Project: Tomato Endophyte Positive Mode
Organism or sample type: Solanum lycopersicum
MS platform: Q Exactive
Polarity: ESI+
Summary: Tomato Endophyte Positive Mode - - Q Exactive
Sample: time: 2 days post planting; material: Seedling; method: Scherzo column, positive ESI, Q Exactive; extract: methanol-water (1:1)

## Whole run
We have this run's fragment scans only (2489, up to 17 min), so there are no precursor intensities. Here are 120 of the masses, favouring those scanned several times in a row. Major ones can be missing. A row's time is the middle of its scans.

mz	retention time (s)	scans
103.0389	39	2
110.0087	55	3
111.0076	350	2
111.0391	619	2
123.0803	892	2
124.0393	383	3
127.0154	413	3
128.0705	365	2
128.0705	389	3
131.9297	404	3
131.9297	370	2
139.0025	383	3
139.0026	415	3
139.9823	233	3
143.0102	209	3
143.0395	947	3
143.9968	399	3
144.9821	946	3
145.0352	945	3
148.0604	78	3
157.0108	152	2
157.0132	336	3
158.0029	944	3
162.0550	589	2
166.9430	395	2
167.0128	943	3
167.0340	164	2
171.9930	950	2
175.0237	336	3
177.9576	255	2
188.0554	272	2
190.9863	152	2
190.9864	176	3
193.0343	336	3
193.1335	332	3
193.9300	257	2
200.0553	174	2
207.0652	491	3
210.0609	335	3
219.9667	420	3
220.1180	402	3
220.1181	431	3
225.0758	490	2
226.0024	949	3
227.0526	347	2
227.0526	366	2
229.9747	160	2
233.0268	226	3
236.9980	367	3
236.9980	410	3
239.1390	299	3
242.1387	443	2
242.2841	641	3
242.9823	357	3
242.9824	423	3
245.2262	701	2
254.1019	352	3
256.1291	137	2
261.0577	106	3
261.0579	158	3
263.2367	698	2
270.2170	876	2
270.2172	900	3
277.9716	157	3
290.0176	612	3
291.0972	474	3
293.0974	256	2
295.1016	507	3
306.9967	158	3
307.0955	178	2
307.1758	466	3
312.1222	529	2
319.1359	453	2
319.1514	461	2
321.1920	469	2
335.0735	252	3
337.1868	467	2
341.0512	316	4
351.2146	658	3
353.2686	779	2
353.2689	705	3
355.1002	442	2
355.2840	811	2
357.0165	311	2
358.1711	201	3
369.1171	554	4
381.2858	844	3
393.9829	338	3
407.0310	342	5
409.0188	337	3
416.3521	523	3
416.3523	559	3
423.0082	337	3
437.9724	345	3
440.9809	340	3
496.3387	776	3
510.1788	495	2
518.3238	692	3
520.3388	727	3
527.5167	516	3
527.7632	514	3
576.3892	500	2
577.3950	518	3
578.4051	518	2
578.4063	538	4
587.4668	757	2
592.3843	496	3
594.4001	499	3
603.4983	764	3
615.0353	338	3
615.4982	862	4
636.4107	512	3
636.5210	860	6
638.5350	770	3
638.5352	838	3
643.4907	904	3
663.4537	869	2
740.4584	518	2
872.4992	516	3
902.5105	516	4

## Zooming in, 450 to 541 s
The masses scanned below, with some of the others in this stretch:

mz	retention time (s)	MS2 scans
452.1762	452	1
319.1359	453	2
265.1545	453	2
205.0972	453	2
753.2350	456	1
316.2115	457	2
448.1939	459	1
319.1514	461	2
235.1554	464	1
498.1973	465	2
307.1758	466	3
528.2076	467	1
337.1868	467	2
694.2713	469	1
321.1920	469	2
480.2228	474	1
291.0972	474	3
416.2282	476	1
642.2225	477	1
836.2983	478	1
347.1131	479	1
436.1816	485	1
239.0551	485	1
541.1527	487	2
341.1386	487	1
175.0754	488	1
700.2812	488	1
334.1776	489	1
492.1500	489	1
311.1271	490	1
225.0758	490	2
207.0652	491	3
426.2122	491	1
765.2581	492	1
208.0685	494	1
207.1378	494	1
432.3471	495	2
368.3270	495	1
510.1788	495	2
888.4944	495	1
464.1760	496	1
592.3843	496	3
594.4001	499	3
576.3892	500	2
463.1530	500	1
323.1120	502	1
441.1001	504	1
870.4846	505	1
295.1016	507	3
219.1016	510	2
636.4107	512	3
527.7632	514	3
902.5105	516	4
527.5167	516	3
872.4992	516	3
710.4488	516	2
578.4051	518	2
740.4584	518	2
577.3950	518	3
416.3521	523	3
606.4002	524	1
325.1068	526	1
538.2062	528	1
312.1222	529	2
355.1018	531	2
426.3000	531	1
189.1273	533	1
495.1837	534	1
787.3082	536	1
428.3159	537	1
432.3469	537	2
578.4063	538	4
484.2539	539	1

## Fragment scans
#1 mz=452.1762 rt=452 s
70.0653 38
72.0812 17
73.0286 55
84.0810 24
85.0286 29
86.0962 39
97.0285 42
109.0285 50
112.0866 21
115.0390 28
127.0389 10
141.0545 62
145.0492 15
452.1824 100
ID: Fragments with one fitting formula: 141.0545 C7H9O3+, 127.0389 C6H7O3+, 115.0390 C5H7O3+, 112.0866 C5H10N3+, 109.0285 C6H5O2+, 97.0285 C5H5O2+, 86.0962 C5H12N+, 85.0286 C4H5O2+, 84.0810 C5H10N+, 73.0286 C3H5O2+, 72.0812 C4H10N+, 70.0653 C4H8N+. Commonly read as 86.0962 (leucine or isoleucine immonium), 84.0810 (lysine or pipecolate immonium), 70.0653 (proline immonium), though other structures fit.

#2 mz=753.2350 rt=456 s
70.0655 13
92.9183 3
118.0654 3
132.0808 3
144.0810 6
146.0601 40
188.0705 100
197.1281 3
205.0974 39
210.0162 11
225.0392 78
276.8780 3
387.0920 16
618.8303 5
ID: Candidate ion formulas, none certain: C33H41N2O18+ 0.22. Fragments with one fitting formula: 144.0810 C10H10N+, 70.0655 C4H8N+.

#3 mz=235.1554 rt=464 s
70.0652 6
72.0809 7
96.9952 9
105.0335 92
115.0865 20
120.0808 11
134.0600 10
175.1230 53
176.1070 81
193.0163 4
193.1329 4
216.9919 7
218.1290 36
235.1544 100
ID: Composition C12H19N4O+; not identified further. Estimated probability 1.00. Class: Benzene and substituted derivatives.
Annotated peaks: 70.0652: C4H8N+ | 72.0809: C4H10N+ | 105.0335: C7H5O+ | 115.0865: C5H11N2O+ | 120.0808: C8H10N+ | 134.0600: C8H8NO+ | 175.1230: C11H15N2+ (loss of CH4N2O) | 176.1070: C11H14NO+ (loss of CH5N3) | 193.1329: C11H17N2O+ (loss of CH2N2) | 218.1290: C12H16N3O+ (loss of NH3) | 235.1544: C12H19N4O+ precursor

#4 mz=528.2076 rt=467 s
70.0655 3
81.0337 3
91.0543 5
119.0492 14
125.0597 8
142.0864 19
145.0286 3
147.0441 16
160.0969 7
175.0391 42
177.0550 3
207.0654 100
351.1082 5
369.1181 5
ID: Composition C24H34NO12+; not identified further. Estimated probability 0.94.
Annotated peaks: 91.0543: C7H7+ | 119.0492: C8H7O+ | 125.0597: C7H9O2+ | 142.0864: C7H12NO2+ | 147.0441: C9H7O2+ | 160.0969: C7H14NO3+ | 175.0391: C10H7O3+ | 207.0654: C11H11O4+ | 351.1082: C17H19O8+ | 369.1181: C17H21O9+

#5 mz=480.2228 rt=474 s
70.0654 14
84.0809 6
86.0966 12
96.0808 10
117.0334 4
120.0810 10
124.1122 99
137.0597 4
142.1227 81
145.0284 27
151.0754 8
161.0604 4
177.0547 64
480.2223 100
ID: Ion C24H34NO9+, likely [M+H]+ of C24H33NO9; structure open. Estimated probability 0.92.
Annotated peaks: 70.0654: C4H8N+ | 84.0809: C5H10N+ | 86.0966: C5H12N+ | 96.0808: C6H10N+ | 117.0334: C8H5O+ | 120.0810: C8H10N+ | 124.1122: C8H14N+ | 137.0597: C8H9O2+ | 142.1227: C8H16NO+ | 145.0284: C9H5O2+ | 151.0754: C9H11O2+ | 161.0604: C10H9O2+ | 177.0547: C10H9O3+ | 480.2223: C24H34NO9+ precursor

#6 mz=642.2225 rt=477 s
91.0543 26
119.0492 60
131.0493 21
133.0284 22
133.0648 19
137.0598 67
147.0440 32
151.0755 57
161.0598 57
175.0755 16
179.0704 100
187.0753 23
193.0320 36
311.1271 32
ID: Ion C29H40NO13S+, likely [M+H]+ of C29H39NO13S; structure open. Estimated probability 0.71.
Annotated peaks: 91.0543: C7H7+ | 119.0492: C8H7O+ | 131.0493: C9H7O+ | 133.0284: C8H5O2+ | 133.0648: C9H9O+ | 137.0598: C8H9O2+ | 147.0440: C9H7O2+ | 151.0755: C9H11O2+ | 161.0598: C10H9O2+ | 175.0755: C11H11O2+ | 179.0704: C10H11O3+ | 187.0753: C12H11O2+ | 193.0320: C10H9O2S+ | 311.1271: C19H19O4+

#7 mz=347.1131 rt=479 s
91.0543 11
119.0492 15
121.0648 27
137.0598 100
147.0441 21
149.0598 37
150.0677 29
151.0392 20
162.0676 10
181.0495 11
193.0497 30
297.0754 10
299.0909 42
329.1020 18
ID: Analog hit: methyl 4-[1,3-dihydroxy-1-(4-hydroxy-3-methoxyphenyl)propan-2-yl]oxy-3-methoxybenzoate | COC(=O)c1ccc(OC(CO)C(O)c2ccc(O)c(OC)c2)c(OC)c1 | [M+H-H2O]+ | delta -14.0157 | -CH2. That gives C18H19O7+. Treat the relationship as a lead only.
Annotated peaks: 91.0543: C7H7+ | 119.0492: C8H7O+ | 121.0648: C8H9O+ | 137.0598: C8H9O2+ | 147.0441: C9H7O2+ | 149.0598: C9H9O2+ | 150.0677: C9H10O2+• | 151.0392: C8H7O3+ | 162.0676: C10H10O2+• | 181.0495: C9H9O4+ | 193.0497: C10H9O4+ | 297.0754: C17H13O5+ | 299.0909: C17H15O5+ (loss of CH4O2) | 329.1020: C18H17O6+ (loss of H2O)

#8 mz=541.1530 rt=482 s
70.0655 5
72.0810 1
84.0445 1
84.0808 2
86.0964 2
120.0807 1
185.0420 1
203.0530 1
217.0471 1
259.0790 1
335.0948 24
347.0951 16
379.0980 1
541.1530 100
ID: Fragments with one fitting formula: 86.0964 C5H12N+, 84.0808 C5H10N+, 70.0655 C4H8N+. Commonly read as 70.0655 (proline immonium), though other structures fit.

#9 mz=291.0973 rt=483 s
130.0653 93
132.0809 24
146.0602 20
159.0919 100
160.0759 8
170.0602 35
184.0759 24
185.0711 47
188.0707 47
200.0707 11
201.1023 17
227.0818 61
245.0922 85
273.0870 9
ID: [M+H]+ of C14H14N2O5: Malonyltryptophan, O=C(O)CC(=O)NC(Cc1c[nH]c2ccccc12)C(=O)O, or an isomer much like it. Estimated probability 0.94. Class: Carboxylic acids and derivatives.
Possible structures for C14H14N2O5 [M+H]+ (probability): Malonyltryptophan, O=C(O)CC(=O)NC(Cc1c[nH]c2ccccc12)C(=O)O (0.34) | other (0.66)
Annotated peaks: 130.0653: C9H8N+ | 132.0809: C9H10N+ | 146.0602: C9H8NO+ | 159.0919: C10H11N2+ | 160.0759: C10H10NO+ | 170.0602: C11H8NO+ | 184.0759: C12H10NO+ | 185.0711: C11H9N2O+ | 188.0707: C11H10NO2+ | 200.0707: C12H10NO2+ (loss of C2H5NO3) | 201.1023: C12H13N2O+ (loss of C2H2O4) | 227.0818: C13H11N2O2+ (loss of CH2O2 + H2O) | 245.0922: C13H13N2O3+ (loss of CH2O2) | 273.0870: C14H13N2O4+ (loss of H2O)

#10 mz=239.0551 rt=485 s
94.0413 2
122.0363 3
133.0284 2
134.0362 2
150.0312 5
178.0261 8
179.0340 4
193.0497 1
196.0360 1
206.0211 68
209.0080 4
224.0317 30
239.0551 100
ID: Ion C11H11O6+, likely [M+H]+ of C11H10O6; structure open. Estimated probability 0.99. Class: Coumarins and derivatives.
Possible structures for C11H10O6 [M+H]+ (probability): 5,7-dihydroxy-6,8-dimethoxychromen-2-one, COc1c(O)c(OC)c2oc(=O)ccc2c1O (in silico) (0.14) | 7,8-dihydroxy-5,6-dimethoxychromen-2-one, COc1c(O)c(O)c2oc(=O)ccc2c1OC (0.06) | 6,8-Dihydroxy-5,7-dimethoxycoumarin, COc1c(O)c(OC)c2ccc(=O)oc2c1O (0.05) | other (0.75)
Annotated peaks: 178.0261: C9H6O4+• | 179.0340: C9H7O4+ (loss of C2H4O2) | 206.0211: C10H6O5+• | 209.0080: C9H5O6+ (loss of C2H6) | 224.0317: C10H8O6+• | 239.0551: C11H11O6+ precursor

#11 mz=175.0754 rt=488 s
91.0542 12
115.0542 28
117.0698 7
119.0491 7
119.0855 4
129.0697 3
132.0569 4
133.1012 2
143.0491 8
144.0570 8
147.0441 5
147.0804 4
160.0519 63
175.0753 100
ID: Composition C11H11O2+; not identified further. Estimated probability 1.00.
Annotated peaks: 91.0542: C7H7+ (loss of C4H4O2) | 115.0542: C9H7+ (loss of C2H4O2) | 117.0698: C9H9+ (loss of C2H2O2) | 119.0491: C8H7O+ (loss of C3H4O) | 119.0855: C9H11+ (loss of C2O2) | 129.0697: C10H9+ (loss of CH2O2) | 143.0491: C10H7O+ (loss of CH4O) | 144.0570: C10H8O+• | 147.0441: C9H7O2+ (loss of C2H4) | 147.0804: C10H11O+ (loss of CO) | 160.0519: C10H8O2+• | 175.0753: C11H11O2+ precursor

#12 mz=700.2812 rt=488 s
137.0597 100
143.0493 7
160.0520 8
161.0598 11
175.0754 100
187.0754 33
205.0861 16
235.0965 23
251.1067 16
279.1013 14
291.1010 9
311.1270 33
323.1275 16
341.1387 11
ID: Formula C32H42O16, ion [M+NH4]+. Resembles Pinoresinol diglucoside (C12COC(c3ccc(OC4OC(CO)C(O)C(O)C4O)c(OC)c3)C1COC2c1ccc(OC2OC(CO)C(O)C(O)C2O)c(OC)c1) but not peak for peak; possibly an isomer. (Lignans, neolignans and related compounds > Lignan glycosides).
Annotated peaks: 137.0597: C8H9O2+ | 143.0493: C10H7O+ | 175.0754: C11H11O2+ | 187.0754: C12H11O2+ | 205.0861: C12H13O3+ | 235.0965: C13H15O4+ | 291.1010: C19H15O3+ | 311.1270: C19H19O4+ | 323.1275: C20H19O4+ | 341.1387: C20H21O5+

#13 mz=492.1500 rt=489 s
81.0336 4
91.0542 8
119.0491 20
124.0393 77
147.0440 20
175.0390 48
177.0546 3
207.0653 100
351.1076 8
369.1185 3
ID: Composition C23H26NO11+; not identified further. Estimated probability 0.98. Class: Cinnamic acids and derivatives.
Annotated peaks: 81.0336: C5H5O+ | 91.0542: C7H7+ | 119.0491: C8H7O+ | 124.0393: C6H6NO2+ | 147.0440: C9H7O2+ | 175.0390: C10H7O3+ | 207.0653: C11H11O4+ | 351.1076: C17H19O8+

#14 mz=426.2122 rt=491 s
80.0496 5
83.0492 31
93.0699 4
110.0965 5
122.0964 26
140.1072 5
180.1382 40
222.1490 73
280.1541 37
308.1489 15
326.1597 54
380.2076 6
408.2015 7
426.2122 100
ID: Ion C21H32NO8+, likely [M+H]+ of C21H31NO8; structure open. Estimated probability 0.87.
Annotated peaks: 80.0496: C5H6N+ | 83.0492: C5H7O+ | 93.0699: C7H9+ | 110.0965: C7H12N+ | 122.0964: C8H12N+ | 140.1072: C8H14NO+ | 180.1382: C11H18NO+ | 222.1490: C13H20NO2+ | 280.1541: C15H22NO4+ | 308.1489: C16H22NO5+ | 326.1597: C16H24NO6+ | 380.2076: C20H30NO6+ (loss of CH2O2) | 408.2015: C21H30NO7+ (loss of H2O) | 426.2122: C21H32NO8+ precursor

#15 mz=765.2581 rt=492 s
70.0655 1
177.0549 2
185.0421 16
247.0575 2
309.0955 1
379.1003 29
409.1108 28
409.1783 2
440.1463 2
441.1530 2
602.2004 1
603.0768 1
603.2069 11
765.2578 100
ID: [M+Na]+ of C34H46O18: Eleutheroside E, COc1cc(C2OCC3C(c4cc(OC)c(OC5OC(CO)C(O)C(O)C5O)c(OC)c4)OCC23)cc(OC)c1OC1OC(CO)C(O)C(O)C1O, or an isomer much like it. Estimated probability 0.98.
Possible structures for C34H46O18 [M+Na]+ (probability): Eleutheroside E, COc1cc(C2OCC3C(c4cc(OC)c(OC5OC(CO)C(O)C(O)C5O)c(OC)c4)OCC23)cc(OC)c1OC1OC(CO)C(O)C(O)C1O (0.14) | other (0.86)
Annotated peaks: 177.0549: C10H9O3+ | 185.0421: C6H10NaO5+ | 247.0575: C11H12NaO5+ | 379.1003: C16H20NaO9+ | 409.1108: C17H22NaO10+ | 441.1530: C22H26NaO8+ | 765.2578: C34H46NaO18+ precursor

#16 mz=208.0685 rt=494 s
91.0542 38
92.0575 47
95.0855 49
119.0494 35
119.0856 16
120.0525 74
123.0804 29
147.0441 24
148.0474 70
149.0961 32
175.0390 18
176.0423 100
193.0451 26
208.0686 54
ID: Composition C11H11O4+; not identified further. What was isolated is the M+1 isotope of that ion.

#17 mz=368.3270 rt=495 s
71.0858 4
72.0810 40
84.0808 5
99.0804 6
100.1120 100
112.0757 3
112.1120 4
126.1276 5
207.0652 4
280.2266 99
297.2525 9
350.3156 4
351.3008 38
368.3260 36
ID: Composition C21H42N3O2+; not identified further. Estimated probability 0.96.
Annotated peaks: 71.0858: C5H11+ | 72.0810: C4H10N+ | 84.0808: C5H10N+ | 99.0804: C6H11O+ | 100.1120: C6H14N+ | 126.1276: C8H16N+ | 280.2266: C17H30NO2+ (loss of C4H12N2) | 297.2525: C17H33N2O2+ (loss of C4H9N) | 351.3008: C21H39N2O2+ (loss of NH3) | 368.3260: C21H42N3O2+ precursor

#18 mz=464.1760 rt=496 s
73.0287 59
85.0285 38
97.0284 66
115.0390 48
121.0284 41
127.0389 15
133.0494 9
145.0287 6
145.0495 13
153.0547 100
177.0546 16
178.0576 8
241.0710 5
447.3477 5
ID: Level 2: Gaultherin | C19H26O12 | [M+NH4]+ | O(c1ccccc1C(=O)OC)C1OC(COC2OCC(O)C(O)C2O)C(O)C(O)C1O Isomers are not excluded. Belongs to Organic oxygen compounds / Organooxygen compounds.
Annotated peaks: 73.0287: C3H5O2+ | 85.0285: C4H5O2+ | 97.0284: C5H5O2+ | 115.0390: C5H7O3+ | 121.0284: C7H5O2+ | 127.0389: C6H7O3+ | 133.0494: C5H9O4+ | 145.0495: C6H9O4+ | 153.0547: C8H9O3+ | 241.0710: C11H13O6+

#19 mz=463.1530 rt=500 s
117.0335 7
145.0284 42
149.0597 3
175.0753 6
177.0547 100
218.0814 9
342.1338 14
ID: Ion C22H27N2O7S+, likely [M+H]+ of C22H26N2O7S; structure open. Estimated probability 0.93. Class: Carboxylic acids and derivatives.
Possible structures for C22H26N2O7S [M+H]+ (probability): COc1cc(C=CC(=O)NCC(SCC(N)C(=O)O)c2ccc(O)c(OC)c2)ccc1O (in silico) (0.14) | other (0.86)
Annotated peaks: 117.0335: C8H5O+ | 145.0284: C9H5O2+ | 175.0753: C11H11O2+ | 177.0547: C10H9O3+ | 218.0814: C12H12NO3+ | 342.1338: C19H20NO5+

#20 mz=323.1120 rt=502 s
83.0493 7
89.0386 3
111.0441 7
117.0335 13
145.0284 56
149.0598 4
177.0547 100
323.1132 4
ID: Composition C16H19O7+; not identified further. Estimated probability 1.00. Class: Cinnamic acids and derivatives.
Annotated peaks: 83.0493: C5H7O+ | 111.0441: C6H7O2+ | 117.0335: C8H5O+ | 145.0284: C9H5O2+ | 149.0598: C9H9O2+ | 177.0547: C10H9O3+ | 323.1132: C16H19O7+ precursor

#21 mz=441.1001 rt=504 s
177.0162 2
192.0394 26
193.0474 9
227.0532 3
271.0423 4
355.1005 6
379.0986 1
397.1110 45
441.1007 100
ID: Ion C17H22NaO12+, likely [M+Na]+ of C17H22O12; structure open. Estimated probability 0.99. Class: Organooxygen compounds.
Possible structures for C17H22O12 [M+Na]+ (probability): COc1cc(O)cc(OC)c1OC1OC(COC(=O)CC(=O)O)C(O)C(O)C1O (in silico) (0.13) | COc1cc(OC2OC(COC(=O)CC(=O)O)C(O)C(O)C2O)cc(OC)c1O (in silico) (0.11) | other (0.76)
Annotated peaks: 177.0162: C7H6NaO4+ | 192.0394: C8H9NaO4+• | 193.0474: C8H10NaO4+ | 227.0532: C8H12NaO6+ | 271.0423: C9H12NaO8+ | 355.1005: C14H20NaO9+ (loss of C3H2O3) | 397.1110: C16H22NaO10+ (loss of CO2) | 441.1007: C17H22NaO12+ precursor

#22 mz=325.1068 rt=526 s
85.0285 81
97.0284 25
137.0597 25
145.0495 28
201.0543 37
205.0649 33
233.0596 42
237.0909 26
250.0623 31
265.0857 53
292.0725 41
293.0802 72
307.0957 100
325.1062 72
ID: Composition C19H17O5+; not identified further. Estimated probability 0.99.
Annotated peaks: 85.0285: C4H5O2+ | 97.0284: C5H5O2+ | 137.0597: C8H9O2+ | 145.0495: C6H9O4+ | 201.0543: C12H9O3+ | 205.0649: C15H9O+ | 233.0596: C16H9O2+ (loss of C3H8O3) | 237.0909: C16H13O2+ (loss of C3H4O3) | 250.0623: C16H10O3+• | 265.0857: C17H13O3+ (loss of C2H4O2) | 292.0725: C18H12O4+• | 293.0802: C18H13O4+ (loss of CH4O) | 307.0957: C19H15O4+ (loss of H2O) | 325.1062: C19H17O5+ precursor

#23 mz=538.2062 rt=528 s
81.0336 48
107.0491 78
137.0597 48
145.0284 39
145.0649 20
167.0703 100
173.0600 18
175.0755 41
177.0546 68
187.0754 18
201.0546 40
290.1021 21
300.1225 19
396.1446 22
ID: Ion C29H32NO9+, likely [M+H]+ of C29H31NO9; structure open. Estimated probability 0.92.
Annotated peaks: 81.0336: C5H5O+ | 107.0491: C7H7O+ | 137.0597: C8H9O2+ | 145.0284: C9H5O2+ | 145.0649: C10H9O+ | 167.0703: C9H11O3+ | 173.0600: C11H9O2+ | 175.0755: C11H11O2+ | 177.0546: C10H9O3+ | 187.0754: C12H11O2+ | 201.0546: C12H9O3+ | 290.1021: C15H16NO5+ | 300.1225: C17H18NO4+ | 396.1446: C22H22NO6+

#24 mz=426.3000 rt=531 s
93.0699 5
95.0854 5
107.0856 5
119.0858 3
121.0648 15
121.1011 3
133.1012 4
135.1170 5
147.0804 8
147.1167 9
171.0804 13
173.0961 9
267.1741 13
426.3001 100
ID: Composition C27H40NO3+; not identified further. Estimated probability 0.99.
Annotated peaks: 93.0699: C7H9+ | 95.0854: C7H11+ | 107.0856: C8H11+ | 119.0858: C9H11+ | 121.0648: C8H9O+ | 121.1011: C9H13+ | 133.1012: C10H13+ | 135.1170: C10H15+ | 147.0804: C10H11O+ | 147.1167: C11H15+ | 171.0804: C12H11O+ | 173.0961: C12H13O+ | 267.1741: C19H23O+ | 426.3001: C27H40NO3+ precursor

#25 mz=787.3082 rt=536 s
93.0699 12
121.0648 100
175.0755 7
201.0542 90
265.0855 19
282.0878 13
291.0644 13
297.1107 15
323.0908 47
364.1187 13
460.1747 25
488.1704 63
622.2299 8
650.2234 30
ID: Ion C42H47N2O13+, likely [M+H]+ of C42H46N2O13; structure open. Estimated probability 0.93. Class: Lignan glycosides.
Annotated peaks: 93.0699: C7H9+ | 121.0648: C8H9O+ | 175.0755: C11H11O2+ | 201.0542: C12H9O3+ | 265.0855: C17H13O3+ | 282.0878: C17H14O4+• | 291.0644: C18H11O4+ | 323.0908: C19H15O5+ | 364.1187: C21H18NO5+ | 460.1747: C27H26NO6+ | 488.1704: C28H26NO7+ | 622.2299: C33H36NO11+ | 650.2234: C34H36NO12+

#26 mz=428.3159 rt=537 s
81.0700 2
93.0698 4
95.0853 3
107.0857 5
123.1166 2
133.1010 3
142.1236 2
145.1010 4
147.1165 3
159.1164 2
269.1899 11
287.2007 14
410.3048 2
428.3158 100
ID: Composition C27H42NO3+; not identified further. Estimated probability 1.00. Class: Steroids and steroid derivatives.
Annotated peaks: 81.0700: C6H9+ | 93.0698: C7H9+ | 95.0853: C7H11+ | 107.0857: C8H11+ | 123.1166: C9H15+ | 133.1010: C10H13+ | 142.1236: C8H16NO+ | 145.1010: C11H13+ | 147.1165: C11H15+ | 159.1164: C12H15+ | 269.1899: C19H25O+ | 287.2007: C19H27O2+ | 410.3048: C27H40NO2+ (loss of H2O) | 428.3158: C27H42NO3+ precursor

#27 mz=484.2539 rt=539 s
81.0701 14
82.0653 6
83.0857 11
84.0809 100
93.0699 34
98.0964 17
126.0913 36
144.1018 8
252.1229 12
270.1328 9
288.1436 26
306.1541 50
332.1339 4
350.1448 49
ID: Best ion formula, uncertain: C24H38NO9+. Estimated probability 0.69.
Annotated peaks: 81.0701: C6H9+ | 82.0653: C5H8N+ | 83.0857: C6H11+ | 84.0809: C5H10N+ | 93.0699: C7H9+ | 98.0964: C6H12N+ | 126.0913: C7H12NO+ | 144.1018: C7H14NO2+ | 252.1229: C13H18NO4+ | 270.1328: C13H20NO5+ | 288.1436: C13H22NO6+ | 306.1541: C13H24NO7+ | 332.1339: C14H22NO8+ | 350.1448: C14H24NO9+

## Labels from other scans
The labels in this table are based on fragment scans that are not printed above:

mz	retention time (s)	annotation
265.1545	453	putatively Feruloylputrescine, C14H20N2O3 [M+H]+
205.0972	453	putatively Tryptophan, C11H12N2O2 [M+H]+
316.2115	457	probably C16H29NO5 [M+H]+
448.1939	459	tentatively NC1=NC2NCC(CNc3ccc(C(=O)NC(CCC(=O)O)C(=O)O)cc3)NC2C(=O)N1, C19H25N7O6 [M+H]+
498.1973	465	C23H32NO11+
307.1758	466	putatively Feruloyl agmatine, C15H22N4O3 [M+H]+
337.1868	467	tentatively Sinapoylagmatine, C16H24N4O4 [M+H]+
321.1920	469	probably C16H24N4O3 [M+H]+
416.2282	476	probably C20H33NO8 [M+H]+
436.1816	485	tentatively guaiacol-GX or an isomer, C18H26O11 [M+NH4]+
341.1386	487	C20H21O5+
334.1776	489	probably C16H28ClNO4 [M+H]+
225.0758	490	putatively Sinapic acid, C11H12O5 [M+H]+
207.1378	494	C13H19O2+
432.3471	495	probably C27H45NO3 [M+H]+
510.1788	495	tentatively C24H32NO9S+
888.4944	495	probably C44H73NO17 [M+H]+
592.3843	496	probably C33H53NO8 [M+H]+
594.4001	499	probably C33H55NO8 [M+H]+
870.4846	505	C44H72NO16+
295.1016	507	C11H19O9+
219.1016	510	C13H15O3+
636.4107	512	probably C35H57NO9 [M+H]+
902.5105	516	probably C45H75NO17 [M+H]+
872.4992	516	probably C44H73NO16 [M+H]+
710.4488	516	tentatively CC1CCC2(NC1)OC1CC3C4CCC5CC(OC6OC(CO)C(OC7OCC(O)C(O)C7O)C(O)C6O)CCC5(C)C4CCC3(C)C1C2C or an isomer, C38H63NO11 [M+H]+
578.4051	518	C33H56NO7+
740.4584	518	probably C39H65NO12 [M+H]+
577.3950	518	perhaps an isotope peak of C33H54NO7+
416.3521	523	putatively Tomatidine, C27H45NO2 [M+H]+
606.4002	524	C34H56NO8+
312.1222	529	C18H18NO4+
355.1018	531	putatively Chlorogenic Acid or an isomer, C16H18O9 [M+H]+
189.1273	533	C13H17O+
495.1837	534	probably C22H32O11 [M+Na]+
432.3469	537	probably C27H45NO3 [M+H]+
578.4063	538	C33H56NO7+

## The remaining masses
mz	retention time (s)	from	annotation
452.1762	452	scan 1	unassigned
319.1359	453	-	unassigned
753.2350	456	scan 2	unassigned
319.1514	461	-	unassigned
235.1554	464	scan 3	C12H19N4O+
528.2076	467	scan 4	C24H34NO12+
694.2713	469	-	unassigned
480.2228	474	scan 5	probably C24H33NO9 [M+H]+
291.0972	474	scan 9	Malonyltryptophan or an isomer, C14H14N2O5 [M+H]+
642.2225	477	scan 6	probably C29H39NO13S [M+H]+
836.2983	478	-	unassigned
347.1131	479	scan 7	C18H19O7+
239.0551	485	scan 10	probably C11H10O6 [M+H]+
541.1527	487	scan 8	unassigned
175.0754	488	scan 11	C11H11O2+
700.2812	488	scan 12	tentatively Pinoresinol diglucoside or an isomer, C32H42O16 [M+NH4]+
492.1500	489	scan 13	C23H26NO11+
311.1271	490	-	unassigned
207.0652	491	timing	probably [M+H-H2O]+ of the molecule that gives 225.0758 (putatively Sinapic acid)
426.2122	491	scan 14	probably C21H31NO8 [M+H]+
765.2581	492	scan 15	Eleutheroside E or an isomer, C34H46O18 [M+Na]+
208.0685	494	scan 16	perhaps an isotope peak of C11H11O4+
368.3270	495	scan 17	C21H42N3O2+
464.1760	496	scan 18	putatively Gaultherin or an isomer, C19H26O12 [M+NH4]+
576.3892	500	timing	probably [M+H-H2O]+ of the molecule that gives 594.4001 (C33H55NO8)
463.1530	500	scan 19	probably C22H26N2O7S [M+H]+
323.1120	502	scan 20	C16H19O7+
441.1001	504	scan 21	probably C17H22O12 [M+Na]+
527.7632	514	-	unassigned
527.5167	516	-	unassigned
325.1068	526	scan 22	C19H17O5+
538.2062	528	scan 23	probably C29H31NO9 [M+H]+
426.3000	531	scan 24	C27H40NO3+
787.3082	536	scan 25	probably C42H46N2O13 [M+H]+
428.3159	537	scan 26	C27H42NO3+
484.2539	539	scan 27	tentatively C24H38NO9+

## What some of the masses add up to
- At 490 s, 2 masses probably come from one molecule, putatively Sinapic acid (C11H12O5): 225.0758 [M+H]+ and 207.0652 [M+H-H2O]+.
- At 499 s, 2 masses probably come from one molecule, C33H55NO8: 594.4001 [M+H]+ and 576.3892 [M+H-H2O]+.